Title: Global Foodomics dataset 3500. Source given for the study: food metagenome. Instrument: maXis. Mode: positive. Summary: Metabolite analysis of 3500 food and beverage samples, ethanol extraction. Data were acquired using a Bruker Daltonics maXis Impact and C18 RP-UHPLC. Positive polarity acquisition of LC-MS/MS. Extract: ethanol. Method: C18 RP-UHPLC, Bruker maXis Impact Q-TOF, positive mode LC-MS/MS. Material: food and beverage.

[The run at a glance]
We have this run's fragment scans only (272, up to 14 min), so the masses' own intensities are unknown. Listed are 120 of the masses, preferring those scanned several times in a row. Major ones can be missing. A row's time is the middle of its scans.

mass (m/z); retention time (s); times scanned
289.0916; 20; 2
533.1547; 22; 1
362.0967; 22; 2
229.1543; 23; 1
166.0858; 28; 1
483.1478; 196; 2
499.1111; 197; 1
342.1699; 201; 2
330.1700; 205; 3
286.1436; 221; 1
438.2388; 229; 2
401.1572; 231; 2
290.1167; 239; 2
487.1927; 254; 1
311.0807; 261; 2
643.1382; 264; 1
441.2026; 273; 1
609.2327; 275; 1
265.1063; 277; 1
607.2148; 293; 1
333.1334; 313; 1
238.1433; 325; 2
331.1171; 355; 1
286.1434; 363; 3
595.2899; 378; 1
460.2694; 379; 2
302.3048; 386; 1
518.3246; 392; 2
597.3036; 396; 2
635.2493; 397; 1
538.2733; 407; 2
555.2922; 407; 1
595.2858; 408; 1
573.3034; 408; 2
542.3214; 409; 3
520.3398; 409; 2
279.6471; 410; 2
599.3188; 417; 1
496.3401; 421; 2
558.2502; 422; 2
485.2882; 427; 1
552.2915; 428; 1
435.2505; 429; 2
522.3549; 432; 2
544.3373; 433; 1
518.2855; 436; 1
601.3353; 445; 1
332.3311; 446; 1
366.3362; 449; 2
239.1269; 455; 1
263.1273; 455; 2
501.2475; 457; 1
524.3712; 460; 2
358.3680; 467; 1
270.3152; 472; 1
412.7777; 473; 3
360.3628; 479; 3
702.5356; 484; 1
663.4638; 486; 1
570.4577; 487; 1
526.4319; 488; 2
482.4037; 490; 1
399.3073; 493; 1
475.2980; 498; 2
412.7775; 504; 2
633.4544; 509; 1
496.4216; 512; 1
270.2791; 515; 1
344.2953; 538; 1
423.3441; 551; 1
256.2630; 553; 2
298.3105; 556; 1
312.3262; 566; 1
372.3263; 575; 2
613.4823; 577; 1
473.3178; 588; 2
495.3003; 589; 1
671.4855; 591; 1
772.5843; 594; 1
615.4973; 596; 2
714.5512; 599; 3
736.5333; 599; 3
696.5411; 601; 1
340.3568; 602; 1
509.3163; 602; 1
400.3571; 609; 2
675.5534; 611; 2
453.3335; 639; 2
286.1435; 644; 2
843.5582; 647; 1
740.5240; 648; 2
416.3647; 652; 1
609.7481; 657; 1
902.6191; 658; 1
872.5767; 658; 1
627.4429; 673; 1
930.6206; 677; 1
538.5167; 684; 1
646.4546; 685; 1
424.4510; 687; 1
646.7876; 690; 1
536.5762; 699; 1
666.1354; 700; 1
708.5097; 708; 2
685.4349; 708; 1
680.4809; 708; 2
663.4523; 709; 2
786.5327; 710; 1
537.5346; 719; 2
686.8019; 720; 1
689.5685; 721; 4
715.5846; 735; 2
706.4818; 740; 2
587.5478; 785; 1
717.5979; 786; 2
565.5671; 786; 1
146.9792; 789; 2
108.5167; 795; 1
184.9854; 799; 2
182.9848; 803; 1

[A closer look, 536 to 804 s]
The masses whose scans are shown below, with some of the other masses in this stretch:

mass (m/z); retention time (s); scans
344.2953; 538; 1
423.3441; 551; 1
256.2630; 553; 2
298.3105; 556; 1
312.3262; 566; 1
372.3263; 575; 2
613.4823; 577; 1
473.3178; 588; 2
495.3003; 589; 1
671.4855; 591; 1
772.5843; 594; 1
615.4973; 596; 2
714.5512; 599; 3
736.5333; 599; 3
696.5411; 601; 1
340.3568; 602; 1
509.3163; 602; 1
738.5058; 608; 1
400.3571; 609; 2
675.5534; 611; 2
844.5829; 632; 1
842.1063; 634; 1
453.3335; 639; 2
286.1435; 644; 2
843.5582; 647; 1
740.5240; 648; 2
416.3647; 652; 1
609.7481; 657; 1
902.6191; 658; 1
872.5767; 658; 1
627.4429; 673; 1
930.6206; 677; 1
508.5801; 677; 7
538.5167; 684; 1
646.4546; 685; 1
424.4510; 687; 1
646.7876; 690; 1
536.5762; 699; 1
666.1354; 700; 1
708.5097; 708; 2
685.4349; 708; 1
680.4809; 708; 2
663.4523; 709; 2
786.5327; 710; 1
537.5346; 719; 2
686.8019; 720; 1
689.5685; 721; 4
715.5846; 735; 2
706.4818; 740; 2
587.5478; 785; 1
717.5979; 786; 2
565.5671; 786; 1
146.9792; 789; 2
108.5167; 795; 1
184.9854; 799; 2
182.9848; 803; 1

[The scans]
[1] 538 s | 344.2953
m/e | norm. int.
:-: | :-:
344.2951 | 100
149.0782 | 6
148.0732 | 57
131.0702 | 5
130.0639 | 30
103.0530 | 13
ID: Fragments with one fitting formula: 130.0639 C9H8N+, 103.0530 C8H7+. Commonly read as 130.0639 (indole methylene), though other structures fit.

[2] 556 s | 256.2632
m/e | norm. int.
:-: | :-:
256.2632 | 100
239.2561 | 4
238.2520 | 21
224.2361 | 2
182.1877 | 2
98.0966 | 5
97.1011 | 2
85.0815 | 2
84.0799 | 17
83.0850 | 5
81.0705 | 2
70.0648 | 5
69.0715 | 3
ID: Ion formula C16H34NO+; adduct and structure open.
Peak assignments: 256.2632: precursor | 238.2520: C16H32N+ (loss of H2O) | 224.2361: C15H30N+ (loss of CH4O) | 98.0966: C6H12N+ | 97.1011: C7H13+ | 84.0799: C5H10N+ | 83.0850: C6H11+ | 70.0648: C4H8N+

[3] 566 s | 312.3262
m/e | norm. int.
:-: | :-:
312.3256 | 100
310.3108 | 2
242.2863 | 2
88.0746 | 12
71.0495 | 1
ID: Likely formula C20H41NO ([M+H]+, ion C20H42NO+).
Peak assignments: 312.3256: precursor | 88.0746: C4H10NO+ | 71.0495: C4H7O+
Structure candidates for C20H41NO [M+H]+, most likely first: 0.15 N-hexadecylbutanamide, CCCCCCCCCCCCCCCCNC(=O)CCC | 0.06 N-hexadecyl-2-methylpropanamide, CCCCCCCCCCCCCCCCNC(=O)C(C)C | 0.04 4-hexadecylmorpholine, CCCCCCCCCCCCCCCCN1CCOCC1 | 0.75 not listed

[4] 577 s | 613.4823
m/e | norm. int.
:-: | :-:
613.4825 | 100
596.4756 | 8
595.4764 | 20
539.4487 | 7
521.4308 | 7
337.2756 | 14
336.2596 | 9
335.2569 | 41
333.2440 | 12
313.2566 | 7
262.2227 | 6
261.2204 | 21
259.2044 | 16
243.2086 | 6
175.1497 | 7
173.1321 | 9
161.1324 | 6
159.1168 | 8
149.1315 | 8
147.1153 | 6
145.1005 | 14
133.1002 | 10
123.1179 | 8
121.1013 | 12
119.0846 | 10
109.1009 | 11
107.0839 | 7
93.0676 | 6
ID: Likely formula C39H64O5 ([M+H]+, ion C39H65O5+).
Peak assignments: 613.4825: precursor | 596.4756: C39H64O4+• | 521.4308: C36H57O2+ (loss of C3H8O3) | 335.2569: C21H35O3+ | 261.2204: C18H29O+ | 259.2044: C18H27O+ | 243.2086: C18H27+ | 173.1321: C13H17+ | 161.1324: C12H17+ | 159.1168: C12H15+ | 149.1315: C11H17+ | 147.1153: C11H15+ | 145.1005: C11H13+ | 133.1002: C10H13+ | 121.1013: C9H13+ | 119.0846: C9H11+ | 109.1009: C8H13+

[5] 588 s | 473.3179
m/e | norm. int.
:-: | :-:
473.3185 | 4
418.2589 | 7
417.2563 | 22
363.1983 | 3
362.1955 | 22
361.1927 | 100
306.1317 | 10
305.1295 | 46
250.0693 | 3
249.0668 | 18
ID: Likely formula C29H45O3P ([M+H]+, ion C29H46O3P+).
Peak assignments: 473.3185: precursor | 361.1927: C21H30O3P+ | 305.1295: C17H22O3P+ | 249.0668: C13H14O3P+
Structure candidates for C29H45O3P [M+H]+, most likely first: 0.25 CC(C)(C)c1ccc(OP(C)(=O)Oc2ccc(C(C)(C)C)cc2C(C)(C)C)c(C(C)(C)C)c1 | 0.14 bis(2,4-ditert-butylphenyl) methyl phosphite, COP(Oc1ccc(C(C)(C)C)cc1C(C)(C)C)Oc1ccc(C(C)(C)C)cc1C(C)(C)C | 0.11 Cc1cc(C(C)(C)C)c(OP(O)Oc2ccc(C(C)(C)C)cc2C(C)(C)C)c(C(C)(C)C)c1 | 0.50 not listed

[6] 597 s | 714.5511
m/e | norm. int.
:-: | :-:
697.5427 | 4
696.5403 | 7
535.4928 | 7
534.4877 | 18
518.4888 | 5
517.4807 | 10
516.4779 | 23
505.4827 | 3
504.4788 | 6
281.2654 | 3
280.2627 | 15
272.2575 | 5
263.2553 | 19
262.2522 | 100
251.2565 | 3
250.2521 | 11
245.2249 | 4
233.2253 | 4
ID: A weak lead: HexCer 34:2;O3, C40H75NO9, [M+H]+.
Peak assignments: 696.5403: C40H74NO8+ (loss of H2O) | 534.4877: C34H64NO3+ | 518.4888: C34H64NO2+ | 280.2627: C18H34NO+ | 272.2575: C16H34NO2+ | 262.2522: C18H32N+ | 250.2521: C17H32N+ | 233.2253: C17H29+

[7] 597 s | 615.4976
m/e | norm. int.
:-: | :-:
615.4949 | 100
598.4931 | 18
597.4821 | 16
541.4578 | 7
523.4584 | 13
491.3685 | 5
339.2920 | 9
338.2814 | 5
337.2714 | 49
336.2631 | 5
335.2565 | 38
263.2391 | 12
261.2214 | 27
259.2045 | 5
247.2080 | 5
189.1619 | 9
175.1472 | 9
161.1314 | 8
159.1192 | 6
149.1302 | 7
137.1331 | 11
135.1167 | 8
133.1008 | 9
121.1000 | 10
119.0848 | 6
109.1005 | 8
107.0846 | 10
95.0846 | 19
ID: Ion formula probably C39H67O5+.
Peak assignments: 615.4949: precursor | 598.4931: C39H66O4+• | 597.4821: C39H65O4+ (loss of H2O) | 541.4578: C36H61O3+ (loss of C3H6O2) | 491.3685: C30H51O5+ | 337.2714: C21H37O3+ | 336.2631: C21H36O3+• | 335.2565: C21H35O3+ | 261.2214: C18H29O+ | 259.2045: C18H27O+ | 189.1619: C14H21+ | 175.1472: C13H19+ | 161.1314: C12H17+ | 135.1167: C10H15+ | 133.1008: C10H13+ | 121.1000: C9H13+ | 119.0848: C9H11+ | 109.1005: C8H13+ | 107.0846: C8H11+ | 95.0846: C7H11+

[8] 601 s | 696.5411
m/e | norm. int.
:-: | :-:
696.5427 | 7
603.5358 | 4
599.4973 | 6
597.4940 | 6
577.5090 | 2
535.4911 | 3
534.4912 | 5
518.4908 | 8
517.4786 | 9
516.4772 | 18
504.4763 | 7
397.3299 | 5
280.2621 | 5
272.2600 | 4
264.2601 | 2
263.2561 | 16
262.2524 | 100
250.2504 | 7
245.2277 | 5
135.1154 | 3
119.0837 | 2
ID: Appears at about the same time as scan 6, and the two masses fit one molecule, C40H75NO9, as [M+H]+ there and [M+H-H2O]+ here. So this ion is probably C40H74NO8+.
Peak assignments: 696.5427: precursor | 599.4973: C39H67O4+ | 518.4908: C34H64NO2+ | 517.4786: C31H65O5+ | 516.4772: C34H62NO2+ | 504.4763: C33H62NO2+ | 397.3299: C24H45O4+ | 280.2621: C18H34NO+ | 262.2524: C18H32N+ | 250.2504: C17H32N+

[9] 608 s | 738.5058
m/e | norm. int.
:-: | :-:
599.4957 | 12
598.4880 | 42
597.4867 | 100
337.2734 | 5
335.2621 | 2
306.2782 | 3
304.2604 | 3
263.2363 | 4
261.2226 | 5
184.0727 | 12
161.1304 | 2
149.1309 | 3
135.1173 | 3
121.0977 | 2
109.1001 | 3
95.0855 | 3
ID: Ion formula C41H73NO8P+; adduct and structure open.
Peak assignments: 597.4867: C39H65O4+ | 337.2734: C21H37O3+ | 263.2363: C18H31O+ | 184.0727: C5H15NO4P+

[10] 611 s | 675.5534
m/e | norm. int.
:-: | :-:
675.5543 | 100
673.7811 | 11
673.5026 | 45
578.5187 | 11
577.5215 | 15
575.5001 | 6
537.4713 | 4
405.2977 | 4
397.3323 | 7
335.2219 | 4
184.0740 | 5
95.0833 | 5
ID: Ion formula probably C40H76NaO6+.

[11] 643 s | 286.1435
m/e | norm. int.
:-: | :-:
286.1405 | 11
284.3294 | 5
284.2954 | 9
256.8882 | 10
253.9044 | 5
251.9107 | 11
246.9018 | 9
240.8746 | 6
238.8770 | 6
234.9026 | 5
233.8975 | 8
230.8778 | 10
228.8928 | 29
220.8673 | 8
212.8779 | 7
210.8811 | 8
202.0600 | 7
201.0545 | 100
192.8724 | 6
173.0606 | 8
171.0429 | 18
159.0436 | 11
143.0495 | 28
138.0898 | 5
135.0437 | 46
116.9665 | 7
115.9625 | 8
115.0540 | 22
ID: Ion formula C17H20NO3+; adduct and structure open. Class: Benzodioxoles.
Peak assignments: 286.1405: precursor | 201.0545: C12H9O3+ (loss of C5H11N) | 171.0429: C11H7O2+ | 159.0436: C10H7O2+ | 138.0898: C8H12NO+ | 135.0437: C8H7O2+ | 115.0540: C9H7+

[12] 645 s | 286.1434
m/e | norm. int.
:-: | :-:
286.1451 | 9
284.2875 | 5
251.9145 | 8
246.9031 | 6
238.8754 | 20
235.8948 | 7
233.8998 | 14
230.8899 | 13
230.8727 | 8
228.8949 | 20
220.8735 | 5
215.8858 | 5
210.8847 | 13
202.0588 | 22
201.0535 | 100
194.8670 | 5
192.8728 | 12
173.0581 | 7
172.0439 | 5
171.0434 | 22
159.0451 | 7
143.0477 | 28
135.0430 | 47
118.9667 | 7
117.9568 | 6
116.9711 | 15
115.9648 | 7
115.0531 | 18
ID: Ion formula C17H20NO3+; adduct and structure open. Class: Benzodioxoles.
Peak assignments: 286.1451: precursor | 201.0535: C12H9O3+ (loss of C5H11N) | 173.0581: C11H9O2+ | 171.0434: C11H7O2+ | 143.0477: C10H7O+ | 135.0430: C8H7O2+ | 115.0531: C9H7+

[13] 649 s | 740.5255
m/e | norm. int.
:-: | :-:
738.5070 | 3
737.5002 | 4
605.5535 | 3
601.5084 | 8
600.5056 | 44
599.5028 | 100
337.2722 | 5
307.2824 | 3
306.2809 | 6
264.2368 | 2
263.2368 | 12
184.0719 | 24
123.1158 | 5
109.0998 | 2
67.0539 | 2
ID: Ion formula C41H75NO8P+; adduct and structure open.
Peak assignments: 599.5028: C39H67O4+ | 337.2722: C21H37O3+ | 263.2368: C18H31O+ | 184.0719: C5H15NO4P+ | 123.1158: C9H15+

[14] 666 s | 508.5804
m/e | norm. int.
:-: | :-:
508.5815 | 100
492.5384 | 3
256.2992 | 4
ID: Ion formula C35H74N+; adduct and structure open. Class: Organonitrogen compounds.
Peak assignments: 508.5815: precursor | 256.2992: C17H38N+

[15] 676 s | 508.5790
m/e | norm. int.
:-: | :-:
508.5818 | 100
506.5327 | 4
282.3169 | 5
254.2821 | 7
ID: Ion formula probably C35H74N+. A better scan would help confirm this.

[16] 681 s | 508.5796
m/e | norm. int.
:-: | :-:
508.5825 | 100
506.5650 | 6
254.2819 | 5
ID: Ion formula probably C35H74N+. A better scan would help confirm this.

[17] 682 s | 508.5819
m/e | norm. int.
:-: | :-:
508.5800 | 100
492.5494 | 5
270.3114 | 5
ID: Ion formula probably C35H74N+. A better scan would help confirm this.

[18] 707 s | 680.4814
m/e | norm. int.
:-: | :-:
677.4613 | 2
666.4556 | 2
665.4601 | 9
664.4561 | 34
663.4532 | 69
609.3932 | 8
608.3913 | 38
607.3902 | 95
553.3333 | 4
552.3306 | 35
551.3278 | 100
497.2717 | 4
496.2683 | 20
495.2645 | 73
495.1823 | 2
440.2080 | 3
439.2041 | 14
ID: Likely Tris(2,4-di-tert-butylphenyl)phosphate, CC(C)(C)c1ccc(OP(=O)(Oc2ccc(C(C)(C)C)cc2C(C)(C)C)Oc2ccc(C(C)(C)C)cc2C(C)(C)C)c(C(C)(C)C)c1 (C42H63O4P, [M+NH4]+). Class: Organic phosphoric acids and derivatives.
Peak assignments: 663.4532: C42H64O4P+ (loss of NH3) | 607.3902: C38H56O4P+ (loss of C4H11N) | 551.3278: C34H48O4P+ | 495.2645: C30H40O4P+
Structure candidates for C42H63O4P [M+NH4]+, most likely first: 0.80 Tris(2,4-di-tert-butylphenyl)phosphate, CC(C)(C)c1ccc(OP(=O)(Oc2ccc(C(C)(C)C)cc2C(C)(C)C)Oc2ccc(C(C)(C)C)cc2C(C)(C)C)c(C(C)(C)C)c1 | 0.20 not listed

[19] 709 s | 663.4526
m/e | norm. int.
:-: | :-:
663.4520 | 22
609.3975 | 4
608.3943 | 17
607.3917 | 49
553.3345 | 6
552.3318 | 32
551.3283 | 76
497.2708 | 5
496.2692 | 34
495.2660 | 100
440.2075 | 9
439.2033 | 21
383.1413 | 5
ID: Comes out with scan 18, and the two masses fit one molecule, C42H63O4P, as [M+NH4]+ there and [M+H]+ here. [M+H]+, C42H63O4P, CC(C)(C)c1ccc(OP(=O)(Oc2ccc(C(C)(C)C)cc2C(C)(C)C)Oc2ccc(C(C)(C)C)cc2C(C)(C)C)c(C(C)(C)C)c1, Tris(2,4-di-tert-butylphenyl)phosphate [level 2].
Peak assignments: 663.4520: precursor | 551.3283: C34H48O4P+ | 495.2660: C30H40O4P+ | 439.2033: C26H32O4P+

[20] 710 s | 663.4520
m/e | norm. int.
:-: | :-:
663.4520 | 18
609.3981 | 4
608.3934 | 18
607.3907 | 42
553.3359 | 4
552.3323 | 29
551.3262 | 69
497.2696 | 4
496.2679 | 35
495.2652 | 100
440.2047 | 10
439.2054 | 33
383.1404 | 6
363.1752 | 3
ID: Elutes with scan 18, and the two masses fit one molecule, C42H63O4P, as [M+NH4]+ there and [M+H]+ here. [M+H]+ of Tris(2,4-di-tert-butylphenyl)phosphate (C42H63O4P); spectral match. CC(C)(C)c1ccc(OP(=O)(Oc2ccc(C(C)(C)C)cc2C(C)(C)C)Oc2ccc(C(C)(C)C)cc2C(C)(C)C)c(C(C)(C)C)c1.
Peak assignments: 663.4520: precursor | 607.3907: C38H56O4P+ (loss of C4H8) | 551.3262: C34H48O4P+ | 495.2652: C30H40O4P+ | 383.1404: C22H24O4P+

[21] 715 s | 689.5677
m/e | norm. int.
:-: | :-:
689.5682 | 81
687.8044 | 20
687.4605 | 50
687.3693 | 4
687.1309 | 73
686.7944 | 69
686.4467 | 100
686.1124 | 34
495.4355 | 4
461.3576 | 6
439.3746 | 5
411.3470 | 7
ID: Ion formula probably C41H78NaO6+. Much of the strong signal is not assigned to this ion.

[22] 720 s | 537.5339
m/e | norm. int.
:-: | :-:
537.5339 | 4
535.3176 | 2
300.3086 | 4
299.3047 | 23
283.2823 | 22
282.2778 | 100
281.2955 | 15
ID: Tentatively N-[2-(hexadecanoylamino)ethyl]hexadecanamide, CCCCCCCCCCCCCCCC(=O)NCCNC(=O)CCCCCCCCCCCCCCC or a related isomer (C34H68N2O2, [M+H]+). Class: Fatty Acyls.
Peak assignments: 537.5339: precursor | 299.3047: C18H39N2O+ | 282.2778: C18H36NO+

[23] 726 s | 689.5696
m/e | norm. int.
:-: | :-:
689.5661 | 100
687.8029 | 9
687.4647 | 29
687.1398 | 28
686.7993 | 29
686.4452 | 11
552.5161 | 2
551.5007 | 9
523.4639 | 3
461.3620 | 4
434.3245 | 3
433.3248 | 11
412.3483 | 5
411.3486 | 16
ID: Ion formula probably C41H78NaO6+.

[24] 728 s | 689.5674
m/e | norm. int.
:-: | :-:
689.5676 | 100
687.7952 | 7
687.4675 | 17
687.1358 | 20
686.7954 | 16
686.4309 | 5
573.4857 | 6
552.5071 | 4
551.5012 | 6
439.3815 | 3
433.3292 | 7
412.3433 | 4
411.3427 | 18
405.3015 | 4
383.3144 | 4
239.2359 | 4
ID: Ion formula probably C41H78NaO6+.

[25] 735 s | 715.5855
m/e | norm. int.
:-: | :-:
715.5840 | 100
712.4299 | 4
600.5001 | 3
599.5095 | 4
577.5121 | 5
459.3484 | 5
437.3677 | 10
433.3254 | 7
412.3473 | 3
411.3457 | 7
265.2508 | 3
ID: Ion formula probably C43H80NaO6+.
Peak assignments: 715.5840: precursor | 577.5121: C35H70NaO4+ | 433.3254: C25H46NaO4+ | 411.3457: C25H47O4+ | 265.2508: C18H33O+

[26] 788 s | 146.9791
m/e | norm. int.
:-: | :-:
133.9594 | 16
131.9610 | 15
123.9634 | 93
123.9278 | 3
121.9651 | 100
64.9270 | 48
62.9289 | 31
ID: Likely inorganic or metal-containing ion.

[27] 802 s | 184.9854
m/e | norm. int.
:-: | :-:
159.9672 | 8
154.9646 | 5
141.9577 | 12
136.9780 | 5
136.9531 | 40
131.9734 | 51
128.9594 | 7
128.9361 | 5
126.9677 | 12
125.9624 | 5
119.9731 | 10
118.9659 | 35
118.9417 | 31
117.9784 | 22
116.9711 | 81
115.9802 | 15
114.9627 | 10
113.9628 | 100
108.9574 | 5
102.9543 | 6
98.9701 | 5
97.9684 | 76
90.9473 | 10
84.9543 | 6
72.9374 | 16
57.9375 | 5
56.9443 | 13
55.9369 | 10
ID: Likely inorganic or metal-containing ion.

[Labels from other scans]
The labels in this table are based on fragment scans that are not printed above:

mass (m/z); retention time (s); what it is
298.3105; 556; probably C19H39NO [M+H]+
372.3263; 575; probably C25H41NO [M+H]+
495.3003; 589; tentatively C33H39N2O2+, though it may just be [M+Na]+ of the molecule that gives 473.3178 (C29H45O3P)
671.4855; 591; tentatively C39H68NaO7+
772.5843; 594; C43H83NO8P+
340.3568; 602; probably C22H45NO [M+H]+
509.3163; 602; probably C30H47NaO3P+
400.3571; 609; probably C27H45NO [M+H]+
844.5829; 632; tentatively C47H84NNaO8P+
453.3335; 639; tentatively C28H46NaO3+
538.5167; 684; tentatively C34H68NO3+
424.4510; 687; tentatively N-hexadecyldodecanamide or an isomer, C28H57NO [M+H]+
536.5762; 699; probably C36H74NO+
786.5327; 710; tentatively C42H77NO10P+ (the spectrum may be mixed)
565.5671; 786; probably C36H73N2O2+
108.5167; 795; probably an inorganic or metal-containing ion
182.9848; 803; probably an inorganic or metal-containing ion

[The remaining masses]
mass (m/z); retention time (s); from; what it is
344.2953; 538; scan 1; unknown
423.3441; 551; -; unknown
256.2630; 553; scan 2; C16H34NO+
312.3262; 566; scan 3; probably C20H41NO [M+H]+
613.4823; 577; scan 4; probably C39H64O5 [M+H]+
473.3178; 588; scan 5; probably C29H45O3P [M+H]+
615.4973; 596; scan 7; tentatively C39H67O5+
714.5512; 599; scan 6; tentatively HexCer 34:2;O3, C40H75NO9 [M+H]+
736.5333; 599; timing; probably [M+Na]+ of the molecule that gives 714.5512 (tentatively HexCer 34:2;O3)
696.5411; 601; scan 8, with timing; probably [M+H-H2O]+ of the molecule that gives 714.5512 (tentatively HexCer 34:2;O3)
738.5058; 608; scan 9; C41H73NO8P+
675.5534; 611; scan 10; tentatively C40H76NaO6+
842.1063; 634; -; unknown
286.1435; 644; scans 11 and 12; C17H20NO3+
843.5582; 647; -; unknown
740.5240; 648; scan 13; C41H75NO8P+
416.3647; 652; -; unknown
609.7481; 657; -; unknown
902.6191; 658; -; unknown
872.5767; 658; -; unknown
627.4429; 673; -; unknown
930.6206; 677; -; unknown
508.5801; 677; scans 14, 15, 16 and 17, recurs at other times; C35H74N+ (perhaps background, or a peak's tail)
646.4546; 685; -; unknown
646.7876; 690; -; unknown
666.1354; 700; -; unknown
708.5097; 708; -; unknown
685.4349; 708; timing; probably [M+Na]+ of the molecule that gives 663.4523 (putatively Tris(2,4-di-tert-butylphenyl)phosphate), usually a lab contaminant
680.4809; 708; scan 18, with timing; probably [M+NH4]+ of the molecule that gives 663.4523 (putatively Tris(2,4-di-tert-butylphenyl)phosphate), usually a lab contaminant
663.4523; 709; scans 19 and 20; putatively Tris(2,4-di-tert-butylphenyl)phosphate, C42H63O4P [M+H]+, usually a lab contaminant
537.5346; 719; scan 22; tentatively N-[2-(hexadecanoylamino)ethyl]hexadecanamide or an isomer, C34H68N2O2 [M+H]+, usually a lab contaminant
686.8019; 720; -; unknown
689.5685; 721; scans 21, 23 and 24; tentatively C41H78NaO6+ (the spectrum may be mixed)
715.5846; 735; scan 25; tentatively C43H80NaO6+
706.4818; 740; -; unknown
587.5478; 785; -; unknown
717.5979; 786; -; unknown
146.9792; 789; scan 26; probably an inorganic or metal-containing ion
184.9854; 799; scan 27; probably an inorganic or metal-containing ion

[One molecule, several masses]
- At 599 s, 3 masses probably come from one molecule, tentatively HexCer 34:2;O3 (C40H75NO9): 714.5512 [M+H]+, 736.5333 [M+Na]+ and 696.5411 [M+H-H2O]+.
- At 709 s, 3 masses probably come from one molecule, putatively Tris(2,4-di-tert-butylphenyl)phosphate (C42H63O4P), usually a lab contaminant: 663.4523 [M+H]+, 685.4349 [M+Na]+ and 680.4809 [M+NH4]+.